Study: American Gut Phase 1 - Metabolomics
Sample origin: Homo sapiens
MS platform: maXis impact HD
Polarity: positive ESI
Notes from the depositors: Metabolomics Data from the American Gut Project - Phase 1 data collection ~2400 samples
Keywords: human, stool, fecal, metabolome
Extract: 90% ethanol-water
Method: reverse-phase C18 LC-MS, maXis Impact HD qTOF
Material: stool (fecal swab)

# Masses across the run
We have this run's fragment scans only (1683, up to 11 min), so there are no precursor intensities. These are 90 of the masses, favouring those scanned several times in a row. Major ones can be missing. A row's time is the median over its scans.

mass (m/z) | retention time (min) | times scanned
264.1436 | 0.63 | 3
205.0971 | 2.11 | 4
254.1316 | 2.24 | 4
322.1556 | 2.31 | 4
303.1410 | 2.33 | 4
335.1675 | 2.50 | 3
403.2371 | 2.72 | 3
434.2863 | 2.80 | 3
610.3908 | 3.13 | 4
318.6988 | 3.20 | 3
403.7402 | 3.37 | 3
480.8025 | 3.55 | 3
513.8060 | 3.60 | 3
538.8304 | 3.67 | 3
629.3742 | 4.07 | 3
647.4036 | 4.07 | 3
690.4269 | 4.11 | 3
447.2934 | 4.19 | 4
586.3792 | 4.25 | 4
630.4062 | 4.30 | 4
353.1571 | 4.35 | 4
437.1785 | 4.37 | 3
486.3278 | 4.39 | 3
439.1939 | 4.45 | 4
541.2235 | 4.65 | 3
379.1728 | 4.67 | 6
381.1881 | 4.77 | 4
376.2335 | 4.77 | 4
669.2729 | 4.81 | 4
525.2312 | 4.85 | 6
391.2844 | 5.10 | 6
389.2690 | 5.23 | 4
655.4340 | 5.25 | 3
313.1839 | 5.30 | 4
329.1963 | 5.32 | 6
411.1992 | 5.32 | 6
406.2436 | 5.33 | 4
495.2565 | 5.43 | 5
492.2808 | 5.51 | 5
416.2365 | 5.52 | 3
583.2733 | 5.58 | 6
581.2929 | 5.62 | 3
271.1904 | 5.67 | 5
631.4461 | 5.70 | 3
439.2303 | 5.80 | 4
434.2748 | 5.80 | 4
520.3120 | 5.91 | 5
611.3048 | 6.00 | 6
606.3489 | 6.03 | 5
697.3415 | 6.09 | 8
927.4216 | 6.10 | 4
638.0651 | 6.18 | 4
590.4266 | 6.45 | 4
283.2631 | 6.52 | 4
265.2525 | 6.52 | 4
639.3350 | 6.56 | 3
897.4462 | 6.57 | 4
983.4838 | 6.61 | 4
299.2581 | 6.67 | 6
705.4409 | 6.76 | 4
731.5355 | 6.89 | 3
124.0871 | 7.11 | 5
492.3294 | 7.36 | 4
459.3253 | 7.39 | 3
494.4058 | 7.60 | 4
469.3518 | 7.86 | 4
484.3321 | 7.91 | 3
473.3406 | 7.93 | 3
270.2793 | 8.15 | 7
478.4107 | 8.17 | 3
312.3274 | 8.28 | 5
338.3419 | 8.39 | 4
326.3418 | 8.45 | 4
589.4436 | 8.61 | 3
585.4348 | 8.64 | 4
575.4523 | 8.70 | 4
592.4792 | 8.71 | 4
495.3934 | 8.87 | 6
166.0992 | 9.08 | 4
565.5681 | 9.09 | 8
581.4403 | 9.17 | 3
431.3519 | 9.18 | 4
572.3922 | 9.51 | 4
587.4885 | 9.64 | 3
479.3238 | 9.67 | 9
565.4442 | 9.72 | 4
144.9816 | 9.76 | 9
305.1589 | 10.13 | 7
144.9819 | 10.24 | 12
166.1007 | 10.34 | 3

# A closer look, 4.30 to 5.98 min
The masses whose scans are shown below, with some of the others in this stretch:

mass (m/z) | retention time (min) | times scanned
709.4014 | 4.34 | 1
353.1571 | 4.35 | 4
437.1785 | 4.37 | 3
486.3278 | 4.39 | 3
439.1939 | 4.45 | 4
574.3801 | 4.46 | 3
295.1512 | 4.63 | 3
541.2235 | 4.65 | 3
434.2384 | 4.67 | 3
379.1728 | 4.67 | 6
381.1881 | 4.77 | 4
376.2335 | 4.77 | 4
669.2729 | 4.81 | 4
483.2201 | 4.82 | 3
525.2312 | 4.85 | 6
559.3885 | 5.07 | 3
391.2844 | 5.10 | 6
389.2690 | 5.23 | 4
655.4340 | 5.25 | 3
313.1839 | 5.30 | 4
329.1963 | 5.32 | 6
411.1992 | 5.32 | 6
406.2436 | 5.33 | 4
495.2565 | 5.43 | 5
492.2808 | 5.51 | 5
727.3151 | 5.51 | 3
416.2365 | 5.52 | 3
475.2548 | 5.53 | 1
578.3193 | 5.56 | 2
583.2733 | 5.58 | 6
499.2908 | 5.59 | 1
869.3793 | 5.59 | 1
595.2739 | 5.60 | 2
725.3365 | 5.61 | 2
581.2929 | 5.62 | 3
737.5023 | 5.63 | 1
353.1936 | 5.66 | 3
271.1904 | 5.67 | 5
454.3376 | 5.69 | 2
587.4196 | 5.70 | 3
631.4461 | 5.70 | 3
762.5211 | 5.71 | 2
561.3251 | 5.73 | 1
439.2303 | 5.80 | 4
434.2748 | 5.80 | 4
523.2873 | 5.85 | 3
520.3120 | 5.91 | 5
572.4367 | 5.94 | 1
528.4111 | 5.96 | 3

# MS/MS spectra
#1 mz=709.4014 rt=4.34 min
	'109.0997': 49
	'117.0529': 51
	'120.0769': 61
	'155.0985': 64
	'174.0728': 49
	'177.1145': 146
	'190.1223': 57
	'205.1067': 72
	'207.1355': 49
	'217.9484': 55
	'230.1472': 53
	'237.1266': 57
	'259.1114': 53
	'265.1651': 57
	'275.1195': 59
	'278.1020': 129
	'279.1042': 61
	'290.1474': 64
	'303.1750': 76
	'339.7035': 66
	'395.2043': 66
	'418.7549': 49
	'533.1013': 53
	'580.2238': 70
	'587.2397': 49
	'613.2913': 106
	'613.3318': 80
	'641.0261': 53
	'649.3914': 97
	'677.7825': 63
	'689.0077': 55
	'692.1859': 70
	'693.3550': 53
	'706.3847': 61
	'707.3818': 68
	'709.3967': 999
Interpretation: Formula only (level 4): C40H49FN8O3, [M+H]+.
Annotated peaks:
120.0769 C3H10N3O2+
155.0985 C8H12FN2+
275.1195 C15H16FN2O2+
278.1020 C15H12N5O+
613.2913 C37H36FN7O+•
649.3914 C39H48FN7O+•
709.3967 C40H50FN8O3+ (precursor)

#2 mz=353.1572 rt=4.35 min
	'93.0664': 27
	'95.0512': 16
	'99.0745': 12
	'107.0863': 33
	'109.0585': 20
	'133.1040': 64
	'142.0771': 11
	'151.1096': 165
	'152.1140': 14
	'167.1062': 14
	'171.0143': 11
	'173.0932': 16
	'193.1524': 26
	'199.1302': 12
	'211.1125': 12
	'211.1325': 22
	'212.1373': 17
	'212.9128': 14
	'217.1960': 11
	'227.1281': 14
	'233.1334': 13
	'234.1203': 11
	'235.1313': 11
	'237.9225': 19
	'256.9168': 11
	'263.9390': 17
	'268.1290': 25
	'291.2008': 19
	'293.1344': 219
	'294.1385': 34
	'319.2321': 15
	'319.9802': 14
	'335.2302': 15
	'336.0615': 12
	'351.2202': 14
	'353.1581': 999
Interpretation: The ion is C16H26NaO7+. (p = 0.94).
Annotated peaks:
107.0863 C8H11+
151.1096 C8H16NaO+
167.1062 C10H15O2+ (loss of C6H11NaO5)
173.0932 C10H14NaO+ (loss of C6H12O6)
199.1302 C9H20NaO3+ (loss of C7H6O4)
211.1125 C15H15O+
211.1325 C12H19O3+ (loss of C4H7NaO4)
227.1281 C12H19O4+ (loss of C4H7NaO3)
293.1344 C14H22NaO5+ (loss of C2H4O2)
353.1581 C16H26NaO7+ (precursor)

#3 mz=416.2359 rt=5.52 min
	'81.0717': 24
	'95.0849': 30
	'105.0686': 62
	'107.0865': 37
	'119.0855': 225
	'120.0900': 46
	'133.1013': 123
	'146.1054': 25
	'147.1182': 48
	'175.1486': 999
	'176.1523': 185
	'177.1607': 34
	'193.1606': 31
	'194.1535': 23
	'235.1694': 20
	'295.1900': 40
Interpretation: [M+H]+ of C23H33N3O2S; best candidate, uncertain: Cc1cc(C(C)(C)C)cc(C)c1CN1CCN(c2ccc(S(N)(=O)=O)cc2)CC1. (p = 0.53).
Annotated peaks:
119.0855 C9H11+
175.1486 C13H19+
Structure candidates for C23H33N3O2S [M+H]+, most likely first:
0.53 Cc1cc(C(C)(C)C)cc(C)c1CN1CCN(c2ccc(S(N)(=O)=O)cc2)CC1
0.47 none of these

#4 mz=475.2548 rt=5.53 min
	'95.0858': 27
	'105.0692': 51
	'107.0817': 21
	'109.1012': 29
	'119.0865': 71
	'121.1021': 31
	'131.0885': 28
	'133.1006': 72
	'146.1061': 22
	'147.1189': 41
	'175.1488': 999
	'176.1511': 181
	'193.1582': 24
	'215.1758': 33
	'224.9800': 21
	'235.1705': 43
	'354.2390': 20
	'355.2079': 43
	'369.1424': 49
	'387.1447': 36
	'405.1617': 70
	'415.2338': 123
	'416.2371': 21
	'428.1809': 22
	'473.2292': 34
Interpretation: Best ion formula, uncertain: C23H39O10+. Another ion of the same compound would help confirm this. (p = 0.78).
Annotated peaks:
105.0692 C8H9+
175.1488 C13H19+
415.2338 C21H35O8+ (loss of C2H4O2)

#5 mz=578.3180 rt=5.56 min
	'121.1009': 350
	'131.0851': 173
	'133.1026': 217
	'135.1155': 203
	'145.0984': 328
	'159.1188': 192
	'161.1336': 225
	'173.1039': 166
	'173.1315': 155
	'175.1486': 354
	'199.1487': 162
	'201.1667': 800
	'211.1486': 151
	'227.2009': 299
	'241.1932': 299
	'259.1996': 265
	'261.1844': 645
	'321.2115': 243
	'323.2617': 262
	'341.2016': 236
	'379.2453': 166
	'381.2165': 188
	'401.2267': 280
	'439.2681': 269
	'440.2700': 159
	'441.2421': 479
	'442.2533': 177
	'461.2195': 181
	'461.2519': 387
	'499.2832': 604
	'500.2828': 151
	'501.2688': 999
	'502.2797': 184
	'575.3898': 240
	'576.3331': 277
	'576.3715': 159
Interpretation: Best ion formula, uncertain: C27H48NO12+. This scan alone may not settle the call.

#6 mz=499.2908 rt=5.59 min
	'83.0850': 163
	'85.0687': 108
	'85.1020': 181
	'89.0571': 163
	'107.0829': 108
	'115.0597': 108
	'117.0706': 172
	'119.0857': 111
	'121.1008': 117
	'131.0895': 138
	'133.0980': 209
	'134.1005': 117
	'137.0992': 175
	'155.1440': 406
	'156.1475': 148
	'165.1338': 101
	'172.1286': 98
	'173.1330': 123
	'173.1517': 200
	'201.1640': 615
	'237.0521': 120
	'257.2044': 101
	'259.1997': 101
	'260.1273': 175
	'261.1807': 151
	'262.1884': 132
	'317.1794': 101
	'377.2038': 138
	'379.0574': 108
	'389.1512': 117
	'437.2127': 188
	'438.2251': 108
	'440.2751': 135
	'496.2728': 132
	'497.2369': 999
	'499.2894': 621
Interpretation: Best ion formula, uncertain: C26H43O9+. Much of the strong signal is not assigned to this ion.

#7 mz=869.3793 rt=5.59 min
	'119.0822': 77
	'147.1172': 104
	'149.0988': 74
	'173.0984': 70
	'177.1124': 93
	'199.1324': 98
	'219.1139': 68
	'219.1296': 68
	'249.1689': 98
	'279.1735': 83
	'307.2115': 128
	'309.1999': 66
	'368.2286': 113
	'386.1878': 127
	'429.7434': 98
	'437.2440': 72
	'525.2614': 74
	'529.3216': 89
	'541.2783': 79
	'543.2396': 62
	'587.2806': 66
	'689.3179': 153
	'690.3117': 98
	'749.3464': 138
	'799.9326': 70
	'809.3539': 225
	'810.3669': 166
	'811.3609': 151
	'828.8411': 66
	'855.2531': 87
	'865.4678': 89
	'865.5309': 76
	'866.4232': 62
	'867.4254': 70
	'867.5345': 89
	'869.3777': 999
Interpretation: Best ion formula, uncertain: C40H62NaO19+. This scan alone may not settle the call. (p = 0.81).
Annotated peaks:
147.1172 C11H15+
199.1324 C11H19O3+
249.1689 C12H25O5+
279.1735 C20H23O+
307.2115 C15H31O6+
386.1878 C26H26O3+•
529.3216 C24H49O12+
690.3117 C32H50O16+•
809.3539 C38H58NaO17+ (loss of C2H4O2)
869.3777 C40H62NaO19+ (precursor)

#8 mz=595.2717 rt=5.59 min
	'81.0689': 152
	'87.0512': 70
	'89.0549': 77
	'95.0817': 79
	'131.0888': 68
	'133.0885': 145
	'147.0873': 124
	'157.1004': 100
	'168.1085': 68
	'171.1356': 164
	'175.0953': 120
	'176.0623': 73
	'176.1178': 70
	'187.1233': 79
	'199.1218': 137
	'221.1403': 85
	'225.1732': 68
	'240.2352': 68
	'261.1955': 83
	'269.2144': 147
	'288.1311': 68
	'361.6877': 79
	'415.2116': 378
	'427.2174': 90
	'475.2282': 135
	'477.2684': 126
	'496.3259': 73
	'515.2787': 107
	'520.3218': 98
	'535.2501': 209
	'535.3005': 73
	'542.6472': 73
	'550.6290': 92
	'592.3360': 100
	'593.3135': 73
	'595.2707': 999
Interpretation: Best ion formula, uncertain: C28H44NaO12+. This scan alone may not settle the call.

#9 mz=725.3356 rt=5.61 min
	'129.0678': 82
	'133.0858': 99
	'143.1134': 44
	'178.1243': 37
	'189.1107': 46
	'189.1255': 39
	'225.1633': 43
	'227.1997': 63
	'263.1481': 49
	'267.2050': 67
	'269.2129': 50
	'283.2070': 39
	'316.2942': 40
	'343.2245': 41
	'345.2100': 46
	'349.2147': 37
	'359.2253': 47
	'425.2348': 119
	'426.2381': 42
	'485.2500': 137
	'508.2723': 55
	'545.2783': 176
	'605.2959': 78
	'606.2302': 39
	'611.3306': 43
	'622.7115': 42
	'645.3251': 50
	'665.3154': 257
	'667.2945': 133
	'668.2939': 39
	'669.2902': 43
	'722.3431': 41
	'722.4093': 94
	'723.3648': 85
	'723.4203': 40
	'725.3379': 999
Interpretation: Best ion formula, uncertain: C36H53O15+. (p = 0.53).
Annotated peaks:
189.1107 C9H17O4+
225.1633 C17H21+
227.1997 C14H27O2+
263.1481 C12H23O6+
343.2245 C22H31O3+
349.2147 C24H29O2+
425.2348 C19H37O10+
485.2500 C28H37O7+
545.2783 C23H45O14+ (loss of C13H8O)
605.2959 C32H45O11+ (loss of C4H8O4)
606.2302 C30H38O13+•
645.3251 C35H49O11+ (loss of CH4O4)
665.3154 C34H49O13+ (loss of C2H4O2)
667.2945 C33H47O14+ (loss of C3H6O)
725.3379 C36H53O15+ (precursor)
Structure candidates for C36H52O15 [M+H]+, most likely first:
0.20 Esulatin A, C=C1C(OCC(C)C)C(OC(C)=O)C(OC(C)=O)C(C)(C)C2OC2C(C)C(=O)C2(OC(C)=O)CC(C)(OC(C)=O)C(OC(C)=O)C2C1OC(C)=O
0.80 none of these

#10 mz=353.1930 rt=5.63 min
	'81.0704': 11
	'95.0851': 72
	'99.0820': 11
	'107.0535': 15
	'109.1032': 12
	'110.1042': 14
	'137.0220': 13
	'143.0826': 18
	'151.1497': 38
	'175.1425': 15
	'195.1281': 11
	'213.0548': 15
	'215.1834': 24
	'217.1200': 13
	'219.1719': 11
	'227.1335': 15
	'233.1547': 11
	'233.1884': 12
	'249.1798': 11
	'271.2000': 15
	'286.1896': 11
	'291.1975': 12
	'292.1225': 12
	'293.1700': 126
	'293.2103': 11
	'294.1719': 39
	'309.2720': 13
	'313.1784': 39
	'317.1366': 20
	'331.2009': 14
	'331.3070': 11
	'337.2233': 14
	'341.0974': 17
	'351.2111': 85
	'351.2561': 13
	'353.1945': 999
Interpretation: Best ion formula, uncertain: C17H30NaO6+.

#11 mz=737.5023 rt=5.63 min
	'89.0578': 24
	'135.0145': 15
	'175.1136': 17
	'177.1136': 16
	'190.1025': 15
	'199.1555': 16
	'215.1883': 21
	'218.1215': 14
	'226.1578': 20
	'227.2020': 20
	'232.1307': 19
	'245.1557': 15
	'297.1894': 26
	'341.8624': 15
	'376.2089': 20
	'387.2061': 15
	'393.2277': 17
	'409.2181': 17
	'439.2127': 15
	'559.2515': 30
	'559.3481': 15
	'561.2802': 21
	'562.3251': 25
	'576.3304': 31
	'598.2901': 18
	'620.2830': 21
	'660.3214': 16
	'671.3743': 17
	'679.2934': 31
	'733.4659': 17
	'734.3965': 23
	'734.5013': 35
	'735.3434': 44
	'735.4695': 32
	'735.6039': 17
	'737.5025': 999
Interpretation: The ion is C36H74NaO13+. Another ion of the same compound would help confirm this.

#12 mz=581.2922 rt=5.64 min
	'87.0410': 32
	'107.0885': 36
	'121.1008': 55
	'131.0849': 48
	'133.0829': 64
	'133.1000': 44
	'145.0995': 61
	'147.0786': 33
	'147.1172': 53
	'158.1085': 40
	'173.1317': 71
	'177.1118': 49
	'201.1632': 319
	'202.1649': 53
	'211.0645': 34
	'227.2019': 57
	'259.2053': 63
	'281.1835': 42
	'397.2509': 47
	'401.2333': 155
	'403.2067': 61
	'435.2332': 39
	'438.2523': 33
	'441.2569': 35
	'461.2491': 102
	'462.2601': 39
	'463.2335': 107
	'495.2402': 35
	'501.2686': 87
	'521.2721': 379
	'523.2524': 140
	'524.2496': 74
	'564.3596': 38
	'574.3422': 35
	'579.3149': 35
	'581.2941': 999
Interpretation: Best ion formula, uncertain: C28H46NaO11+. (p = 0.70).
Annotated peaks:
121.1008 C9H13+
131.0849 C10H11+
147.0786 C8H12NaO+
147.1172 C11H15+
158.1085 C12H14+•
173.1317 C13H17+
201.1632 C15H21+
259.2053 C18H27O+
403.2067 C21H32NaO6+ (loss of C7H14O5)
435.2332 C22H36NaO7+ (loss of C6H10O4)
461.2491 C24H38NaO7+ (loss of C4H8O4)
463.2335 C25H35O8+
521.2721 C26H42NaO9+ (loss of C2H4O2)
581.2941 C28H46NaO11+ (precursor)

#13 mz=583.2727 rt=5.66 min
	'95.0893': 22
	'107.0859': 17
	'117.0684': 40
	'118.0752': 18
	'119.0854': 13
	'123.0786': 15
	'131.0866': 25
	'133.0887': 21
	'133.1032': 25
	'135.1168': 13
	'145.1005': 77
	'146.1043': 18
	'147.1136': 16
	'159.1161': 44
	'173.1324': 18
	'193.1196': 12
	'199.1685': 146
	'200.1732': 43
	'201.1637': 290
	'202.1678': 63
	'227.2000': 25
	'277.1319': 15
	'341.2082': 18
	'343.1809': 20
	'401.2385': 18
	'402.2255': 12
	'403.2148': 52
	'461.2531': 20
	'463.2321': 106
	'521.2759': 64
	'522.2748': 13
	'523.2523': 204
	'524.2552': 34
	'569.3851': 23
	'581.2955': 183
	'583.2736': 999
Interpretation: Best ion formula, uncertain: C27H44NaO12+. (p = 0.58).
Annotated peaks:
107.0859 C8H11+
119.0854 C9H11+
123.0786 C6H12NaO+
135.1168 C10H15+
145.1005 C11H13+
159.1161 C12H15+
173.1324 C13H17+
193.1196 C10H18NaO2+
199.1685 C12H23O2+
201.1637 C15H21+
227.2000 C14H27O2+
341.2082 C20H30NaO3+
401.2385 C17H37O10+ (loss of C10H7NaO2)
403.2148 C16H35O11+ (loss of C11H9NaO)
461.2531 C26H37O7+
583.2736 C27H44NaO12+ (precursor)

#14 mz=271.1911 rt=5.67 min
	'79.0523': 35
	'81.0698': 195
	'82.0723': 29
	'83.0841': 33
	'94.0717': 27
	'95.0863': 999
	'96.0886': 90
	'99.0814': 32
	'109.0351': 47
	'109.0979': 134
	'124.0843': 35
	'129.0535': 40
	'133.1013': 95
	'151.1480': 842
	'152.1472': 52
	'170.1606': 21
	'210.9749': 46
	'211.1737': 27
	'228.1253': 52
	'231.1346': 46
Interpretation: Likely formula C15H26O4 ([M+H]+, ion C15H27O4+). This scan alone may not settle the call. (p = 0.82).
Annotated peaks:
81.0698 C6H9+ (loss of C9H18O4)
95.0863 C7H11+ (loss of C8H16O4)
129.0535 C6H9O3+ (loss of C9H18O)
151.1480 C11H19+ (loss of C4H8O4)

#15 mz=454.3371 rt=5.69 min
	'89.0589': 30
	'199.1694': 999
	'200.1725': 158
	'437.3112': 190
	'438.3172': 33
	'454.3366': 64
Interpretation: [M+NH4]+ of C22H44O8, probably CCCCCCCCCC(=O)OCCOCCOCCOCCOCCOCCO. (p = 0.77). Class: Fatty Acyls.
Annotated peaks:
199.1694 C12H23O2+ (piece *CCOC(=O)CCCCCCCCC)
437.3112 C22H45O8+ (loss of NH3)
454.3366 C22H48NO8+ (precursor)
Structure candidates for C22H44O8 [M+NH4]+, most likely first:
0.77 CCCCCCCCCC(=O)OCCOCCOCCOCCOCCOCCO
0.23 none of these

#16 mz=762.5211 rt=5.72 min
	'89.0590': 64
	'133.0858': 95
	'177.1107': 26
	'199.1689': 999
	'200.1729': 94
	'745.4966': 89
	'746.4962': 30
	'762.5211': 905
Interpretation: [M+NH4]+ of C36H72O15, probably CCCCCCCCCC(=O)OCCOCCOCCOCCOCCOCCOCCOCCOCCOCCOCCOCCOCCO. (p = 0.73). Class: Fatty Acyls.
Annotated peaks:
89.0590 C4H9O2+ (piece *CCOCCO)
199.1689 C12H23O2+ (piece *CCOC(=O)CCCCCCCCC)
745.4966 C36H73O15+ (loss of NH3)
762.5211 C36H76NO15+ (precursor)
Structure candidates for C36H72O15 [M+NH4]+, most likely first:
0.73 CCCCCCCCCC(=O)OCCOCCOCCOCCOCCOCCOCCOCCOCCOCCOCCOCCOCCO
0.27 none of these

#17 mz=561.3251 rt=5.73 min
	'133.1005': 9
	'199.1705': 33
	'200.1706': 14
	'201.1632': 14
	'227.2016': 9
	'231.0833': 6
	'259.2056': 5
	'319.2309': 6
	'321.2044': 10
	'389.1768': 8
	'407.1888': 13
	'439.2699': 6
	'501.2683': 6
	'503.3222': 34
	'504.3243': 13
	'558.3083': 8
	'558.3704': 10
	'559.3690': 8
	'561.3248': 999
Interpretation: [M+Na]+ of C26H50O11, probably CCCCCCCCCC(=O)OCCOCCOCCOCCOCCOCCOCCOCC(=O)O. (p = 0.71).
Annotated peaks:
201.1632 C15H21+
231.0833 C8H16NaO6+
259.2056 C18H27O+
321.2044 C17H30NaO4+
389.1768 C16H30NaO9+ (loss of C10H20O2)
439.2699 C24H39O7+
501.2683 C23H42NaO10+ (loss of C3H8O)
503.3222 C26H47O9+
561.3248 C26H50NaO11+ (precursor)
Structure candidates for C26H50O11 [M+Na]+, most likely first:
0.71 CCCCCCCCCC(=O)OCCOCCOCCOCCOCCOCCOCCOCC(=O)O
0.29 none of these

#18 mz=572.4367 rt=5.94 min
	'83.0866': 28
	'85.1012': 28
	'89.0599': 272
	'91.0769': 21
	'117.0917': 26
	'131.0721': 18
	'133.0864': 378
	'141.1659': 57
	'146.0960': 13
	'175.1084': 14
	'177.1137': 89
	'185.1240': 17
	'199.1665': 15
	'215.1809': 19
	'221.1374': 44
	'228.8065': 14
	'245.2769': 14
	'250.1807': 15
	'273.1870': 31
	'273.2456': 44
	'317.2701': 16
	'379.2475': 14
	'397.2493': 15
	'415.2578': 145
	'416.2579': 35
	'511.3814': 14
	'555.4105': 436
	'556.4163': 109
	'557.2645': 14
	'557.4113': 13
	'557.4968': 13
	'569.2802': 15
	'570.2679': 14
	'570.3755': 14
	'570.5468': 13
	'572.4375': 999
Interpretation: The ion is C28H62NO10+. (p = 0.99).
Annotated peaks:
85.1012 C6H13+
89.0599 C4H9O2+
117.0917 C6H13O2+
221.1374 C10H21O5+
273.2456 C19H31N+•
555.4105 C28H59O10+ (loss of NH3)
572.4375 C28H62NO10+ (precursor)

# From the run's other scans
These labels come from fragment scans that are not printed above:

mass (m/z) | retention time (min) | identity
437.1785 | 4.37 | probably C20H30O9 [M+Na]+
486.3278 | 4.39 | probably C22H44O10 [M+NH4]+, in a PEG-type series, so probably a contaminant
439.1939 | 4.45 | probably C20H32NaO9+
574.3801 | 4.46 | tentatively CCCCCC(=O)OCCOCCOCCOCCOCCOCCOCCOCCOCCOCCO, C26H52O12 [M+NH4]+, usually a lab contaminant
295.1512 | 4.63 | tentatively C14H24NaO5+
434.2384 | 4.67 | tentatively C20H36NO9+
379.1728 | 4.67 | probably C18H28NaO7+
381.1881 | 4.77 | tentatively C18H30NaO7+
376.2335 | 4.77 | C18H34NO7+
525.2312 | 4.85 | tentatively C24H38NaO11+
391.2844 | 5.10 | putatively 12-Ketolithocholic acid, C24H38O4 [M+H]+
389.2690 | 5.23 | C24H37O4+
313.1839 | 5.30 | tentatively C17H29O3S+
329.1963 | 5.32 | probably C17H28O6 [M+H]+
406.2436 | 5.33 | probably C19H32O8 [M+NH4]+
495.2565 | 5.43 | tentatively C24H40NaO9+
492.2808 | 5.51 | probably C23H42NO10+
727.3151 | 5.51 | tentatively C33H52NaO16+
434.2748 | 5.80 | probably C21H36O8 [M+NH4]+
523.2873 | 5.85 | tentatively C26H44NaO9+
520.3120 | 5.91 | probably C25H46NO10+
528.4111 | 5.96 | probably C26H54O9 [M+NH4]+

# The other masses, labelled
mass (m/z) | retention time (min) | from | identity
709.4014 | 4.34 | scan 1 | probably C40H49FN8O3 [M+H]+
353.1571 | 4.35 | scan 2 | C16H26NaO7+
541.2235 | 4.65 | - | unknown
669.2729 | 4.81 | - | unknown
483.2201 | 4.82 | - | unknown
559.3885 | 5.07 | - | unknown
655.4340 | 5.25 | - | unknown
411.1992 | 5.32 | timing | probably [M+Na]+ of the molecule that gives 406.2436 (C19H32O8)
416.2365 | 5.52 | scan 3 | tentatively Cc1cc(C(C)(C)C)cc(C)c1CN1CCN(c2ccc(S(N)(=O)=O)cc2)CC1, C23H33N3O2S [M+H]+
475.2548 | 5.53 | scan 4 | tentatively C23H39O10+
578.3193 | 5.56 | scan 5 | tentatively C27H48NO12+
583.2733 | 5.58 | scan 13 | tentatively C27H44NaO12+
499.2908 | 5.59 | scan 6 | tentatively C26H43O9+ (the spectrum may be mixed)
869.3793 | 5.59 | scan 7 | tentatively C40H62NaO19+
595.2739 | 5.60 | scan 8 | tentatively C28H44NaO12+
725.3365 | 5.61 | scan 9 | tentatively C36H53O15+
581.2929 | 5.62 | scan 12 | tentatively C28H46NaO11+
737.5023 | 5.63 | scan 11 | probably C36H74NaO13+
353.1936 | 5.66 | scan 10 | tentatively C17H30NaO6+
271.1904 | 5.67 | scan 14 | probably C15H26O4 [M+H]+
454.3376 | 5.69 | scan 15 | likely CCCCCCCCCC(=O)OCCOCCOCCOCCOCCOCCO, C22H44O8 [M+NH4]+, usually a lab contaminant
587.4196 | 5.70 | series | probably a PEG-type polymer or detergent, in a series with steps of C2H4O
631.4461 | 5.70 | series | probably a PEG-type polymer or detergent, in a series with steps of C2H4O
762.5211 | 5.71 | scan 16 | likely CCCCCCCCCC(=O)OCCOCCOCCOCCOCCOCCOCCOCCOCCOCCOCCOCCOCCO, C36H72O15 [M+NH4]+, usually a lab contaminant
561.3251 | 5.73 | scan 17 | likely CCCCCCCCCC(=O)OCCOCCOCCOCCOCCOCCOCCOCC(=O)O, C26H50O11 [M+Na]+, usually a lab contaminant
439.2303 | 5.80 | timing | probably [M+Na]+ of the molecule that gives 434.2748 (C21H36O8)
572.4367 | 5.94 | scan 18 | C28H62NO10+

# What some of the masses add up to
- At 5.33 min, 2 masses probably come from one molecule, C19H32O8: 406.2436 [M+NH4]+ and 411.1992 [M+Na]+.
- At 5.80 min, 2 masses probably come from one molecule, C21H36O8: 434.2748 [M+NH4]+ and 439.2303 [M+Na]+.